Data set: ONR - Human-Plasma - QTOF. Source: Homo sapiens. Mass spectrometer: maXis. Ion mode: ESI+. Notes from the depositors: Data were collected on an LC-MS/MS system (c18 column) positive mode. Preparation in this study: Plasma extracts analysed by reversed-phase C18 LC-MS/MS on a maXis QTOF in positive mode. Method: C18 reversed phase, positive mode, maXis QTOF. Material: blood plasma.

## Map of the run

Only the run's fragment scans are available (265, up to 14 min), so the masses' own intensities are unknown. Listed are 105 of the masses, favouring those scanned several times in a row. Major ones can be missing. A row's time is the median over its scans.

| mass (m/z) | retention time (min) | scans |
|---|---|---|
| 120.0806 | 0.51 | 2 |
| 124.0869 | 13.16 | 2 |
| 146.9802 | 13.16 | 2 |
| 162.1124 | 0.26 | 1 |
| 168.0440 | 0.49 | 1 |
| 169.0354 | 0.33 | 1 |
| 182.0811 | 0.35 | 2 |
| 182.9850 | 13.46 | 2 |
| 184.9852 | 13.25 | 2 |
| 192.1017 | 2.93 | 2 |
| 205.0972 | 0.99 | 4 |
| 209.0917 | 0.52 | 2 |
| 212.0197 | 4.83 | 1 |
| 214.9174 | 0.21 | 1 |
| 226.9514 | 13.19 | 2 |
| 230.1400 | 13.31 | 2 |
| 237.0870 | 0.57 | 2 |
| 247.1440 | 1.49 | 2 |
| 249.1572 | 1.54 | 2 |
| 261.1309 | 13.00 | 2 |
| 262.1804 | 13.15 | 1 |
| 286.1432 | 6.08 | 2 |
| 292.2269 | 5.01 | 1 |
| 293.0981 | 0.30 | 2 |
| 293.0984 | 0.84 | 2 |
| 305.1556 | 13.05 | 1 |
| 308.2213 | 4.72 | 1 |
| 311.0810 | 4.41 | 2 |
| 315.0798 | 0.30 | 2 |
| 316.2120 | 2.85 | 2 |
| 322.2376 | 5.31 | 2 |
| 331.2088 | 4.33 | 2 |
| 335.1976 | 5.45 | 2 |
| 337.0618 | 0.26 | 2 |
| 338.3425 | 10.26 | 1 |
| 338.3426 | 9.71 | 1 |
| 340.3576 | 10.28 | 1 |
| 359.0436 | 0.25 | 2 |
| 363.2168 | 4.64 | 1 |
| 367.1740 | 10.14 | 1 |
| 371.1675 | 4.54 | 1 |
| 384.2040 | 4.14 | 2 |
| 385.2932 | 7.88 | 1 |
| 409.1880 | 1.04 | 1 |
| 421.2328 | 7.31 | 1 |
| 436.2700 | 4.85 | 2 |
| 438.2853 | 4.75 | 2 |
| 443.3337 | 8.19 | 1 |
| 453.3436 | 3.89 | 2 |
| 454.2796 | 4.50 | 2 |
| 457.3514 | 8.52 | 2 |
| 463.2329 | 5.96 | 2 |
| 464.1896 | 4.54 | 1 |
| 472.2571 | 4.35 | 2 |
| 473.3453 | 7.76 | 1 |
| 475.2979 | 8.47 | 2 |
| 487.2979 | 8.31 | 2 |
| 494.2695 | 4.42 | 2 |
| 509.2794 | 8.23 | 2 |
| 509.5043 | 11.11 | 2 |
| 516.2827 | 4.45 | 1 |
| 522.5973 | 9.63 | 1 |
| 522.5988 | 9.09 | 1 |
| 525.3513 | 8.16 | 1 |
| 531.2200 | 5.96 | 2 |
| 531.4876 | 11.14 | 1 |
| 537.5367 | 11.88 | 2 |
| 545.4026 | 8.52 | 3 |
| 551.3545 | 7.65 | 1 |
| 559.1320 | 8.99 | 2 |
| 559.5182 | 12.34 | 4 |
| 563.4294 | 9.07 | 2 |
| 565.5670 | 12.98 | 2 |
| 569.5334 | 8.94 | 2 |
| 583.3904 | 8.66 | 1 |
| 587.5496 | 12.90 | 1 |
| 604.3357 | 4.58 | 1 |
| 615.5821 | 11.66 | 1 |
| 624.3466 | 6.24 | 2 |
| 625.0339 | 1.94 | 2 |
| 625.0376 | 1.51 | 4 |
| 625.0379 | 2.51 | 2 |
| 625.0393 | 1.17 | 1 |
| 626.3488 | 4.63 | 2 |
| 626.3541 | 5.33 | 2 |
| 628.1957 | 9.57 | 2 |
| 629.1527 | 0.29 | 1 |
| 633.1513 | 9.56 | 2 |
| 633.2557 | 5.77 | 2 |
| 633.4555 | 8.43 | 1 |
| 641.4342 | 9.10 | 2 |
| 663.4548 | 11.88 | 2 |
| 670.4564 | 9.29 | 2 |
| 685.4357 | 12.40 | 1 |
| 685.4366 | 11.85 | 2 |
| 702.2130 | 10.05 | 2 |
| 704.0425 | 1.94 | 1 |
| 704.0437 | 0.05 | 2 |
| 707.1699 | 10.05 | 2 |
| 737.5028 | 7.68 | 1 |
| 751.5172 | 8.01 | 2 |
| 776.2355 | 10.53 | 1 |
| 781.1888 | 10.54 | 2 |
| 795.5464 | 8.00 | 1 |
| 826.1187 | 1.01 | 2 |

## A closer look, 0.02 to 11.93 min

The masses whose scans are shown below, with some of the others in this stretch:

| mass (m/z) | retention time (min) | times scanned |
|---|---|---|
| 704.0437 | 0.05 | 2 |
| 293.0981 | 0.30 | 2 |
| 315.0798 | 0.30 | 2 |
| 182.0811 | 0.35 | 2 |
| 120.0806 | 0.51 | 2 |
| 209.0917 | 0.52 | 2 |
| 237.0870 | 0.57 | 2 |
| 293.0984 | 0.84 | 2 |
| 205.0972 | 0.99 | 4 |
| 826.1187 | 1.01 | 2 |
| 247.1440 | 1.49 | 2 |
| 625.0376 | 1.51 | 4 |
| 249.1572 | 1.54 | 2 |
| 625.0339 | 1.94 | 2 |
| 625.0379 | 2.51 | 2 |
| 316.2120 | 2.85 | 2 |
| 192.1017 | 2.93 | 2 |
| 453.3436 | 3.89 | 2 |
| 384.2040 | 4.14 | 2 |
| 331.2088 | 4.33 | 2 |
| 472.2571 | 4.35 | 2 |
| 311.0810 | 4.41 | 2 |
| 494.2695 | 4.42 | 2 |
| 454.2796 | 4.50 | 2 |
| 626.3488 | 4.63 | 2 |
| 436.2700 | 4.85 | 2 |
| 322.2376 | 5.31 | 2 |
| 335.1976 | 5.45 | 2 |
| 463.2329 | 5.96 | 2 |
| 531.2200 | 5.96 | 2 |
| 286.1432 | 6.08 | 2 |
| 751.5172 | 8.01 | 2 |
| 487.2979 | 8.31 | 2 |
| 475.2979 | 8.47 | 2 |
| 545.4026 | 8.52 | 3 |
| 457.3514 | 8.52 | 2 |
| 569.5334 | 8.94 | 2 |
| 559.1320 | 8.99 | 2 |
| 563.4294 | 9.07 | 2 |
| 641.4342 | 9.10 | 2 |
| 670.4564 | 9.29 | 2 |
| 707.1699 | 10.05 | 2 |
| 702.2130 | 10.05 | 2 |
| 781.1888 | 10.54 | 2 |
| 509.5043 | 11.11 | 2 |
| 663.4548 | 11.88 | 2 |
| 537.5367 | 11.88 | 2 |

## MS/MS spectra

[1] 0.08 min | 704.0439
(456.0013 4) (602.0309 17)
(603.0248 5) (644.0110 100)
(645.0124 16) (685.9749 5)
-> Best formula C19H21ClF3N3O20 as [M+H]+; not identified further.
Peak assignments:
  m/z 644.0110 C18H18ClF3NO19+ (CH4N2O lost)

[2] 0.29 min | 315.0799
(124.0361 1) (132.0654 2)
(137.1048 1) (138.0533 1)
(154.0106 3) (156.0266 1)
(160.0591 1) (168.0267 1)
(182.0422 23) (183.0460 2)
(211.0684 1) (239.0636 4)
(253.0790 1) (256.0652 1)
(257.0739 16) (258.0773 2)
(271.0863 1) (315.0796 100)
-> [M+Na]+, C10H16N2O8, O=C(O)CN(CCN(CC(=O)O)CC(=O)O)CC(=O)O, EDTA [level 2]. (Carboxylic acids and derivatives).
Peak assignments:
  m/z 315.0796 C10H16N2NaO8+ (precursor)
  m/z 257.0739 C8H14N2NaO6+ (C2H2O2 lost)
  m/z 239.0636 C8H12N2NaO5+ (C2H4O3 lost)
  m/z 182.0422 C6H9NNaO4+
  m/z 156.0266 C4H7NNaO4+
  m/z 154.0106 C4H5NNaO4+
  m/z 138.0533 C5H9NNaO2+

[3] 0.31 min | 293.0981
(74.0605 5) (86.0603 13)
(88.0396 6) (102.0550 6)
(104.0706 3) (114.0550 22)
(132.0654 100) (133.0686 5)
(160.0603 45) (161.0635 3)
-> Elutes with scan 2, and the two masses fit one molecule, C10H16N2O8, as [M+Na]+ there and [M+H]+ here. Level 2: EDTA | C10H16N2O8 | [M+H]+ | O=C(O)CN(CCN(CC(=O)O)CC(=O)O)CC(=O)O. Belongs to Organic acids and derivatives / Carboxylic acids and derivatives.
Peak assignments:
  m/z 160.0603 C6H10NO4+ (*CCN(CC(=O)O)CC(=O)O)
  m/z 132.0654 C5H10NO3+
  m/z 114.0550 C5H8NO2+
  m/z 104.0706 C4H10NO2+
  m/z 102.0550 C4H8NO2+
  m/z 88.0396 C3H6NO2+
  m/z 86.0603 C4H8NO+
  m/z 74.0605 C3H8NO+

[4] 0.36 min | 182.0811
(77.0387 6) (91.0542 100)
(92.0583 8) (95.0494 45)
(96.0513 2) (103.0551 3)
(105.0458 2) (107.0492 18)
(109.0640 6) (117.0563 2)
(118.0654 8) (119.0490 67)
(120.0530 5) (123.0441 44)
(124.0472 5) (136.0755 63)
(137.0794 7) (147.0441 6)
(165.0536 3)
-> Putatively Tyrosine (C9H11NO3, [M+H]+): NC(Cc1ccc(O)cc1)C(=O)O.
Peak assignments:
  m/z 165.0536 C9H9O3+ (NH3 lost)
  m/z 147.0441 C9H7O2+ (H2O + NH3 lost)
  m/z 136.0755 C8H10NO+ tyrosine immonium
  m/z 123.0441 C7H7O2+ (C2H5NO lost)
  m/z 119.0490 C8H7O+ (CH5NO2 lost)
  m/z 118.0654 C8H8N+ (CH2O2 + H2O lost)
  m/z 109.0640 C7H9O+ (*Cc1ccc(O)cc1)
  m/z 107.0492 C7H7O+ hydroxybenzyl
  m/z 103.0551 C8H7+ (CH5NO3 lost)
  m/z 95.0494 C6H7O+ (*c1ccc(O)cc1)
  m/z 91.0542 C7H7+ benzyl/tropylium
  m/z 77.0387 C6H5+ phenyl

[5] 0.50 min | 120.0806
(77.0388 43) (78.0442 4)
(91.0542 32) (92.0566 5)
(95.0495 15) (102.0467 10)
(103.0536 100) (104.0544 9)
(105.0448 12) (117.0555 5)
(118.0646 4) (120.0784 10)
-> Composition C8H10N+; not identified further. Estimated probability 1.00.
Peak assignments:
  m/z 103.0536 C8H7+ (NH3 lost)
  m/z 91.0542 C7H7+ (CH3N lost)
  m/z 77.0388 C6H5+ (C2H5N lost)

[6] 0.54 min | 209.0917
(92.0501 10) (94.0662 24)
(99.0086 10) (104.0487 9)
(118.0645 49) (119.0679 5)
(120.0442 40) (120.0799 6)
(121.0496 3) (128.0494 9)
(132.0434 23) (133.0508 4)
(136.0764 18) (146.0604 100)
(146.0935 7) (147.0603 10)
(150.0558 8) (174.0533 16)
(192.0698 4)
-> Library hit: Kynurenine; C10H12N2O3; [M+H]+; Nc1ccccc1C(=O)CC(N)C(=O)O.
Peak assignments:
  m/z 146.0604 C9H8NO+ (CH5NO2 lost)
  m/z 136.0764 C8H10NO+ (*CC(=O)c1ccccc1N)
  m/z 132.0434 C8H6NO+ (C2H7NO2 lost)
  m/z 128.0494 C9H6N+
  m/z 120.0442 C7H6NO+ (*C(=O)c1ccccc1N)
  m/z 118.0645 C8H8N+ (C2H5NO3 lost)
  m/z 104.0487 C7H6N+
  m/z 92.0501 C6H6N+ (*c1ccccc1N)

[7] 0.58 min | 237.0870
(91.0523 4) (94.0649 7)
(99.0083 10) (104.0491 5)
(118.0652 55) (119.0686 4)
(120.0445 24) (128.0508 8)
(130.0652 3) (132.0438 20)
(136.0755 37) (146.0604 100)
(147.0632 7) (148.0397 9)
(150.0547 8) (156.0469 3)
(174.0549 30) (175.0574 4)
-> Formula C11H12N2O4, ion [M+H]+. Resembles Formylkynurenine (NC(CC(=O)c1ccccc1NC=O)C(=O)O) but not peak for peak; possibly an isomer.
Peak assignments:
  m/z 174.0549 C10H8NO2+ (CH5NO2 lost)
  m/z 150.0547 C8H8NO2+ (C3H5NO2 lost)
  m/z 148.0397 C8H6NO2+ (C3H7NO2 lost)
  m/z 146.0604 C9H8NO+ (C2H5NO3 lost)
  m/z 136.0755 C8H10NO+
  m/z 132.0438 C8H6NO+
  m/z 130.0652 C9H8N+
  m/z 120.0445 C7H6NO+
  m/z 118.0652 C8H8N+
  m/z 104.0491 C7H6N+
  m/z 99.0083 C4H3O3+
  m/z 94.0649 C6H8N+

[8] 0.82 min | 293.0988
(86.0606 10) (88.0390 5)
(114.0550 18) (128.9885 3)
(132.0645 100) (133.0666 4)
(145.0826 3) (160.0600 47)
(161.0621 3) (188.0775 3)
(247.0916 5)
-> Putatively EDTA (C10H16N2O8, [M+H]+): C(=O)(O)CN(CCN(CC(=O)O)CC(=O)O)CC(=O)O.
Peak assignments:
  m/z 247.0916 C9H15N2O6+ (CH2O2 lost)
  m/z 160.0600 C6H10NO4+ (*CCN(CC(=O)O)CC(=O)O)
  m/z 132.0645 C5H10NO3+
  m/z 114.0550 C5H8NO2+
  m/z 88.0390 C3H6NO2+
  m/z 86.0606 C4H8NO+

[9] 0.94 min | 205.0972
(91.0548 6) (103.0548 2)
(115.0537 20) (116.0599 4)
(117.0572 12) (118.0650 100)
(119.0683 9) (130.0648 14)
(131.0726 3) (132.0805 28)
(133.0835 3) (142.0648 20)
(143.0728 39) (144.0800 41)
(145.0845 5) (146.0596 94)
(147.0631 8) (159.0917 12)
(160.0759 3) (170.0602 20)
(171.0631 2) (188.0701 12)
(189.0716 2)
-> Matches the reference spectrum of Tryptophan. Formula C11H12N2O2, ion [M+H]+, structure NC(Cc1c[nH]c2ccccc12)C(=O)O. Belongs to Organoheterocyclic compounds > Indoles and derivatives.
Peak assignments:
  m/z 188.0701 C11H10NO2+ (NH3 lost)
  m/z 170.0602 C11H8NO+ (H2O + NH3 lost)
  m/z 159.0917 C10H11N2+ tryptophan immonium
  m/z 146.0596 C9H8NO+ (C2H5NO lost)
  m/z 144.0800 C10H10N+ (CH3NO2 lost)
  m/z 143.0728 C10H9N+•
  m/z 142.0648 C10H8N+ (CH5NO2 lost)
  m/z 132.0805 C9H10N+ (*Cc1c[nH]c2ccccc12)
  m/z 130.0648 C9H8N+ indolylmethyl (quinolinium)
  m/z 118.0650 C8H8N+ (*c1c[nH]c2ccccc12)
  m/z 117.0572 C8H7N+•
  m/z 115.0537 C9H7+ (C2H6N2O2 lost)
  m/z 91.0548 C7H7+

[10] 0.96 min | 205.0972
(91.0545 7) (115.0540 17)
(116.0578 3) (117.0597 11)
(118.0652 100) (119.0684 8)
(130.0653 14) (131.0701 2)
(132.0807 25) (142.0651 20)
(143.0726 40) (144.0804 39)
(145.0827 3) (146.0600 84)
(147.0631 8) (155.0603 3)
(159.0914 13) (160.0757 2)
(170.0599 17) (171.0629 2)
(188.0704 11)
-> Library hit: Tryptophan; C11H12N2O2; [M+H]+; NC(Cc1c[nH]c2ccccc12)C(=O)O. Belongs to Organoheterocyclic compounds / Indoles and derivatives.
Peak assignments:
  m/z 188.0704 C11H10NO2+ (NH3 lost)
  m/z 170.0599 C11H8NO+ (H2O + NH3 lost)
  m/z 159.0914 C10H11N2+ tryptophan immonium
  m/z 146.0600 C9H8NO+ (C2H5NO lost)
  m/z 144.0804 C10H10N+ (CH3NO2 lost)
  m/z 143.0726 C10H9N+•
  m/z 142.0651 C10H8N+ (CH5NO2 lost)
  m/z 132.0807 C9H10N+ (*Cc1c[nH]c2ccccc12)
  m/z 130.0653 C9H8N+ indolylmethyl (quinolinium)
  m/z 118.0652 C8H8N+ (*c1c[nH]c2ccccc12)
  m/z 115.0540 C9H7+ (C2H6N2O2 lost)
  m/z 91.0545 C7H7+

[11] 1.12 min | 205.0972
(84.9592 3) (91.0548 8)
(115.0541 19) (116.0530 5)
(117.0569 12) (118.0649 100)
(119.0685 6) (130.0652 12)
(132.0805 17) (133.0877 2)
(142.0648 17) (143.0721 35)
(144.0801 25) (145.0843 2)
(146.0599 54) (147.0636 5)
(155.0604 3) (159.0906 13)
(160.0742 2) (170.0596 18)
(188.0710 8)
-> Putatively Tryptophan (C11H12N2O2, [M+H]+): NC(Cc1c[nH]c2ccccc12)C(=O)O.
Peak assignments:
  m/z 188.0710 C11H10NO2+ (NH3 lost)
  m/z 170.0596 C11H8NO+ (H2O + NH3 lost)
  m/z 159.0906 C10H11N2+ tryptophan immonium
  m/z 146.0599 C9H8NO+ (C2H5NO lost)
  m/z 144.0801 C10H10N+ (CH3NO2 lost)
  m/z 143.0721 C10H9N+•
  m/z 142.0648 C10H8N+ (CH5NO2 lost)
  m/z 132.0805 C9H10N+ (*Cc1c[nH]c2ccccc12)
  m/z 130.0652 C9H8N+ indolylmethyl (quinolinium)
  m/z 118.0649 C8H8N+ (*c1c[nH]c2ccccc12)
  m/z 117.0569 C8H7N+•
  m/z 115.0541 C9H7+ (C2H6N2O2 lost)
  m/z 91.0548 C7H7+

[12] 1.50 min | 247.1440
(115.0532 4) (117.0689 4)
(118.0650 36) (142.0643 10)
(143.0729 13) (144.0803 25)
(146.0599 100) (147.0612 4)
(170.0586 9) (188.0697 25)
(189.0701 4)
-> Composition C14H19N2O2+; not identified further. Estimated probability 1.00.
Peak assignments:
  m/z 188.0697 C11H10NO2+ (C3H9N lost)
  m/z 146.0599 C9H8NO+
  m/z 144.0803 C10H10N+
  m/z 143.0729 C10H9N+•
  m/z 142.0643 C10H8N+
  m/z 118.0650 C8H8N+
  m/z 117.0689 C9H9+

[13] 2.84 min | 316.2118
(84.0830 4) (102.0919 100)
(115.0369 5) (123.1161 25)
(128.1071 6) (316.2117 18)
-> C16H30NO5+; most likely C16H29NO5 as [M+H]+. No structure assigned. Estimated probability 0.91. Likely class: Fatty Acyls.
Chance of each structure for C16H29NO5 [M+H]+:
  0.11 COC(=O)CCC(=O)OCCN1C(C)(C)CC(O)CC1(C)C
  0.03 CC1(C)CC(OC(=O)CCCC(=O)O)CC(C)(C)N1CCO (in silico)
  0.03 COC(=O)CCC(=O)OC1CC(C)(C)N(CCO)C(C)(C)C1 (in silico)
  0.83 not listed
Peak assignments:
  m/z 316.2117 C16H30NO5+ (precursor)
  m/z 128.1071 C7H14NO+
  m/z 123.1161 C9H15+
  m/z 102.0919 C5H12NO+

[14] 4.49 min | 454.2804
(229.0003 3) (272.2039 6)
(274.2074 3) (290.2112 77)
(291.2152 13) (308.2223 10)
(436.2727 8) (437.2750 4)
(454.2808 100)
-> C24H40NO7+; most likely C24H39NO7 as [M+H]+. No structure assigned. Estimated probability 0.87.
Peak assignments:
  m/z 454.2808 C24H40NO7+ (precursor)
  m/z 308.2223 C18H30NO3+
  m/z 290.2112 C18H28NO2+

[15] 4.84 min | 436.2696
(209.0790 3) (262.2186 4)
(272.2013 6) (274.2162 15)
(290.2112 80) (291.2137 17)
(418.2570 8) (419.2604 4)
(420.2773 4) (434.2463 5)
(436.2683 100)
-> Composition C24H38NO6+; not identified further. Estimated probability 0.99.
Peak assignments:
  m/z 436.2683 C24H38NO6+ (precursor)
  m/z 418.2570 C24H36NO5+ (H2O lost)
  m/z 290.2112 C18H28NO2+
  m/z 274.2162 C18H28NO+
  m/z 272.2013 C18H26NO+

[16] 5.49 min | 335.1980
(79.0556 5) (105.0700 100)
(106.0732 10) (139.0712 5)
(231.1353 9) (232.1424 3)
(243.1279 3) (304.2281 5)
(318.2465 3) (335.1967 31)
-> C19H23N6+; most likely C19H22N6 as [M+H]+. No structure assigned. Estimated probability 0.96.
Chance of each structure for C19H22N6 [M+H]+:
  0.05 2-N,4-N-bis(2-phenylethyl)-1,3,5-triazine-2,4,6-triamine, Nc1nc(NCCc2ccccc2)nc(NCCc2ccccc2)n1
  0.05 Cc1ccccc1CNc1nc(N)nc(NCc2ccccc2C)n1 (in silico)
  0.03 Cc1ccc(CNc2nc(N)nc(NCc3ccc(C)cc3)n2)cc1 (in silico)
  0.87 not listed
Peak assignments:
  m/z 335.1967 C19H23N6+ (precursor)
  m/z 231.1353 C11H15N6+
  m/z 105.0700 C8H9+

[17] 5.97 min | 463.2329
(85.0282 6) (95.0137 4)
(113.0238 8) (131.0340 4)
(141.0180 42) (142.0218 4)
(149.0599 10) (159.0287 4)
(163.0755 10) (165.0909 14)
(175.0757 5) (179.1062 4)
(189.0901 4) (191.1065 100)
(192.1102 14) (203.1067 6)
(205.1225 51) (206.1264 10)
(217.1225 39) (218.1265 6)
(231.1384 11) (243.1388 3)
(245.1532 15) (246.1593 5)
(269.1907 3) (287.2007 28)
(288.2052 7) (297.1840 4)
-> Composition C25H35O8+; not identified further. Estimated probability 0.98.
Peak assignments:
  m/z 287.2007 C19H27O2+
  m/z 245.1532 C16H21O2+
  m/z 231.1384 C15H19O2+
  m/z 217.1225 C14H17O2+
  m/z 205.1225 C13H17O2+
  m/z 203.1067 C13H15O2+
  m/z 191.1065 C12H15O2+
  m/z 179.1062 C11H15O2+
  m/z 175.0757 C11H11O2+
  m/z 165.0909 C10H13O2+
  m/z 163.0755 C10H11O2+
  m/z 149.0599 C9H9O2+
  m/z 141.0180 C6H5O4+
  m/z 131.0340 C5H7O4+
  m/z 113.0238 C5H5O3+
  m/z 85.0282 C4H5O2+

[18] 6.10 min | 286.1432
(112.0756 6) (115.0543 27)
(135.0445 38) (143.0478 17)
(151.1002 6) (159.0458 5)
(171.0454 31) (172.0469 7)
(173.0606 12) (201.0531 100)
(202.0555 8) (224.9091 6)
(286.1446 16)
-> [M+H]+, C17H19NO3, O=C(C=CC=Cc1ccc2c(c1)OCO2)N1CCCCC1, Piperine [level 2]. Compound class: Alkaloids and derivatives.
Peak assignments:
  m/z 286.1446 C17H20NO3+ (precursor)
  m/z 173.0606 C11H9O2+ (*C=CC=Cc1ccc2c(c1)OCO2)
  m/z 135.0445 C8H7O2+
  m/z 115.0543 C9H7+
  m/z 112.0756 C6H10NO+ (*C(=O)N1CCCCC1)

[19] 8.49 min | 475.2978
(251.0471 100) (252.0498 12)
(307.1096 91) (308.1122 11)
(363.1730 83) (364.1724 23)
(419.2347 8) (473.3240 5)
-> C28H44O4P+; most likely C28H43O4P as [M+H]+. No structure assigned. Estimated probability 0.90.
Peak assignments:
  m/z 419.2347 C24H36O4P+ (C4H8 lost)
  m/z 363.1730 C20H28O4P+
  m/z 307.1096 C16H20O4P+
  m/z 251.0471 C12H12O4P+

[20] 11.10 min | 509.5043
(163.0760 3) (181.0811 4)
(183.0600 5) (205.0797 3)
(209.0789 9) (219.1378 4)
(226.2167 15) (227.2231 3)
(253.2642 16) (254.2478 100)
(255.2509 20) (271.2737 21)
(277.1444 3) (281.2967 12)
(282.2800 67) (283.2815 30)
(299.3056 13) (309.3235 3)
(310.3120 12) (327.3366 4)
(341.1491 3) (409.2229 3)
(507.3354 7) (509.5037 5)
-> C32H65N2O2+; most likely C32H64N2O2 as [M+H]+. No structure assigned. Estimated probability 0.94. Likely class: Fatty Acyls.
Chance of each structure for C32H64N2O2 [M+H]+:
  0.50 N-[2-(tetradecanoylamino)ethyl]hexadecanamide, CCCCCCCCCCCCCCCC(=O)NCCNC(=O)CCCCCCCCCCCCC
  0.50 not listed
Peak assignments:
  m/z 509.5037 C32H65N2O2+ (precursor)
  m/z 327.3366 C20H43N2O+
  m/z 299.3056 C18H39N2O+
  m/z 282.2800 C18H36NO+
  m/z 271.2737 C16H35N2O+
  m/z 254.2478 C16H32NO+
  m/z 253.2642 C16H33N2+
  m/z 226.2167 C14H28NO+

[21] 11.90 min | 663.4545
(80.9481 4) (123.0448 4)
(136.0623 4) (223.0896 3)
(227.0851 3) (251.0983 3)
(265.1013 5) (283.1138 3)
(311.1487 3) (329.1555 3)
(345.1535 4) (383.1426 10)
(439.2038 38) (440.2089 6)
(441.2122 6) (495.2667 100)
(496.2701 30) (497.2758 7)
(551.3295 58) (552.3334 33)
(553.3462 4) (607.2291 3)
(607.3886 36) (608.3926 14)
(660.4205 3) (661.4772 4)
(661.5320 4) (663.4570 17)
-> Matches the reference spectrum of Tris(2,4-di-tert-butylphenyl)phosphate. Formula C42H63O4P, ion [M+H]+, structure CC(C)(C)c1ccc(OP(=O)(Oc2ccc(C(C)(C)C)cc2C(C)(C)C)Oc2ccc(C(C)(C)C)cc2C(C)(C)C)c(C(C)(C)C)c1.
Peak assignments:
  m/z 663.4570 C42H64O4P+ (precursor)
  m/z 607.3886 C38H56O4P+ (C4H8 lost)
  m/z 551.3295 C34H48O4P+
  m/z 495.2667 C30H40O4P+
  m/z 439.2038 C26H32O4P+

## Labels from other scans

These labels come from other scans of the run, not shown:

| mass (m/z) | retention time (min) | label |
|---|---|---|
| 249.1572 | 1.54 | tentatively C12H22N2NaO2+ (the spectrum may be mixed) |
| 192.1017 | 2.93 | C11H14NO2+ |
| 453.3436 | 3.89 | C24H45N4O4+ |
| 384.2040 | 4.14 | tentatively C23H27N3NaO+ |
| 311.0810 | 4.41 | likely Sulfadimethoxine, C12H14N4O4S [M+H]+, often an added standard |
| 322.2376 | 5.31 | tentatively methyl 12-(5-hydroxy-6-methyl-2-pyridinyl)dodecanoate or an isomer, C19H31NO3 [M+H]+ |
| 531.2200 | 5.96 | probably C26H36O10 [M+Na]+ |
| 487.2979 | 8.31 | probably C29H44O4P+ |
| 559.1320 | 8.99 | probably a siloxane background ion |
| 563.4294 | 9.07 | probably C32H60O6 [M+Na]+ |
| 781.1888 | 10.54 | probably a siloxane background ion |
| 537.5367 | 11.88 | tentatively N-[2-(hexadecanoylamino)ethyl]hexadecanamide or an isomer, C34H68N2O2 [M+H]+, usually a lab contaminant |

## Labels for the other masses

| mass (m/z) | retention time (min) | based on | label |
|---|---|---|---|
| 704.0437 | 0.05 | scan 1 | probably C19H21ClF3N3O20 [M+H]+ |
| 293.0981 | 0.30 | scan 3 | putatively EDTA, C10H16N2O8 [M+H]+, usually a lab contaminant |
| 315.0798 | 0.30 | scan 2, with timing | probably [M+Na]+ of the molecule that gives 293.0981 (putatively EDTA), usually a lab contaminant |
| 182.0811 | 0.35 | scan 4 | putatively Tyrosine, C9H11NO3 [M+H]+ |
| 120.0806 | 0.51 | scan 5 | C8H10N+ |
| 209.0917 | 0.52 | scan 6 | putatively Kynurenine, C10H12N2O3 [M+H]+ |
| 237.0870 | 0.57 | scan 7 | tentatively Formylkynurenine or an isomer, C11H12N2O4 [M+H]+ |
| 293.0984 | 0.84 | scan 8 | putatively EDTA, C10H16N2O8 [M+H]+, usually a lab contaminant |
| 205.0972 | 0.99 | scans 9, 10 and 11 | putatively Tryptophan, C11H12N2O2 [M+H]+ |
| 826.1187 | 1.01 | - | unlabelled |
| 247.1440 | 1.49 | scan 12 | C14H19N2O2+ |
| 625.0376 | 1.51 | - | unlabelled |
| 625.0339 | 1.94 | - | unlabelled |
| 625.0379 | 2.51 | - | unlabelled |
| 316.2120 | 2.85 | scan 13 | probably C16H29NO5 [M+H]+ |
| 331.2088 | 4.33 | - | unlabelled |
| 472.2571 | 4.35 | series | probably a PEG-type polymer or detergent, one of a series with steps of C2H4O |
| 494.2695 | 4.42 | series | probably a PEG-type polymer or detergent, one of a series with steps of C2H4O |
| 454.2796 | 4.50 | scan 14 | probably C24H39NO7 [M+H]+ |
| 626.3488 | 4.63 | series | probably a PEG-type polymer or detergent, one of a series with steps of C2H4O |
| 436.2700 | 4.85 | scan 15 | C24H38NO6+ |
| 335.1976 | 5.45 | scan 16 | probably C19H22N6 [M+H]+ |
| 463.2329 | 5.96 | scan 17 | C25H35O8+ |
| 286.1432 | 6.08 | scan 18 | putatively Piperine, C17H19NO3 [M+H]+ |
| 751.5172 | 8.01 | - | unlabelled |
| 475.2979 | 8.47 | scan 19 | probably C28H43O4P [M+H]+ |
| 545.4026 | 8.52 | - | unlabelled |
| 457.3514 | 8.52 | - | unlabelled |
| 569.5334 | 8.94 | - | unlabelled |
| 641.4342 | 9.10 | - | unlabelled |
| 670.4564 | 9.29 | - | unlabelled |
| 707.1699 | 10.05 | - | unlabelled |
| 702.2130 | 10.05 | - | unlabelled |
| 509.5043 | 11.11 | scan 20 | probably C32H64N2O2 [M+H]+ |
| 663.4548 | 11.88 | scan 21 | putatively Tris(2,4-di-tert-butylphenyl)phosphate, C42H63O4P [M+H]+, usually a lab contaminant |

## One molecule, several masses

- At 0.30 min, 2 masses probably come from one molecule, putatively EDTA (C10H16N2O8), usually a lab contaminant: 293.0981 [M+H]+ and 315.0798 [M+Na]+.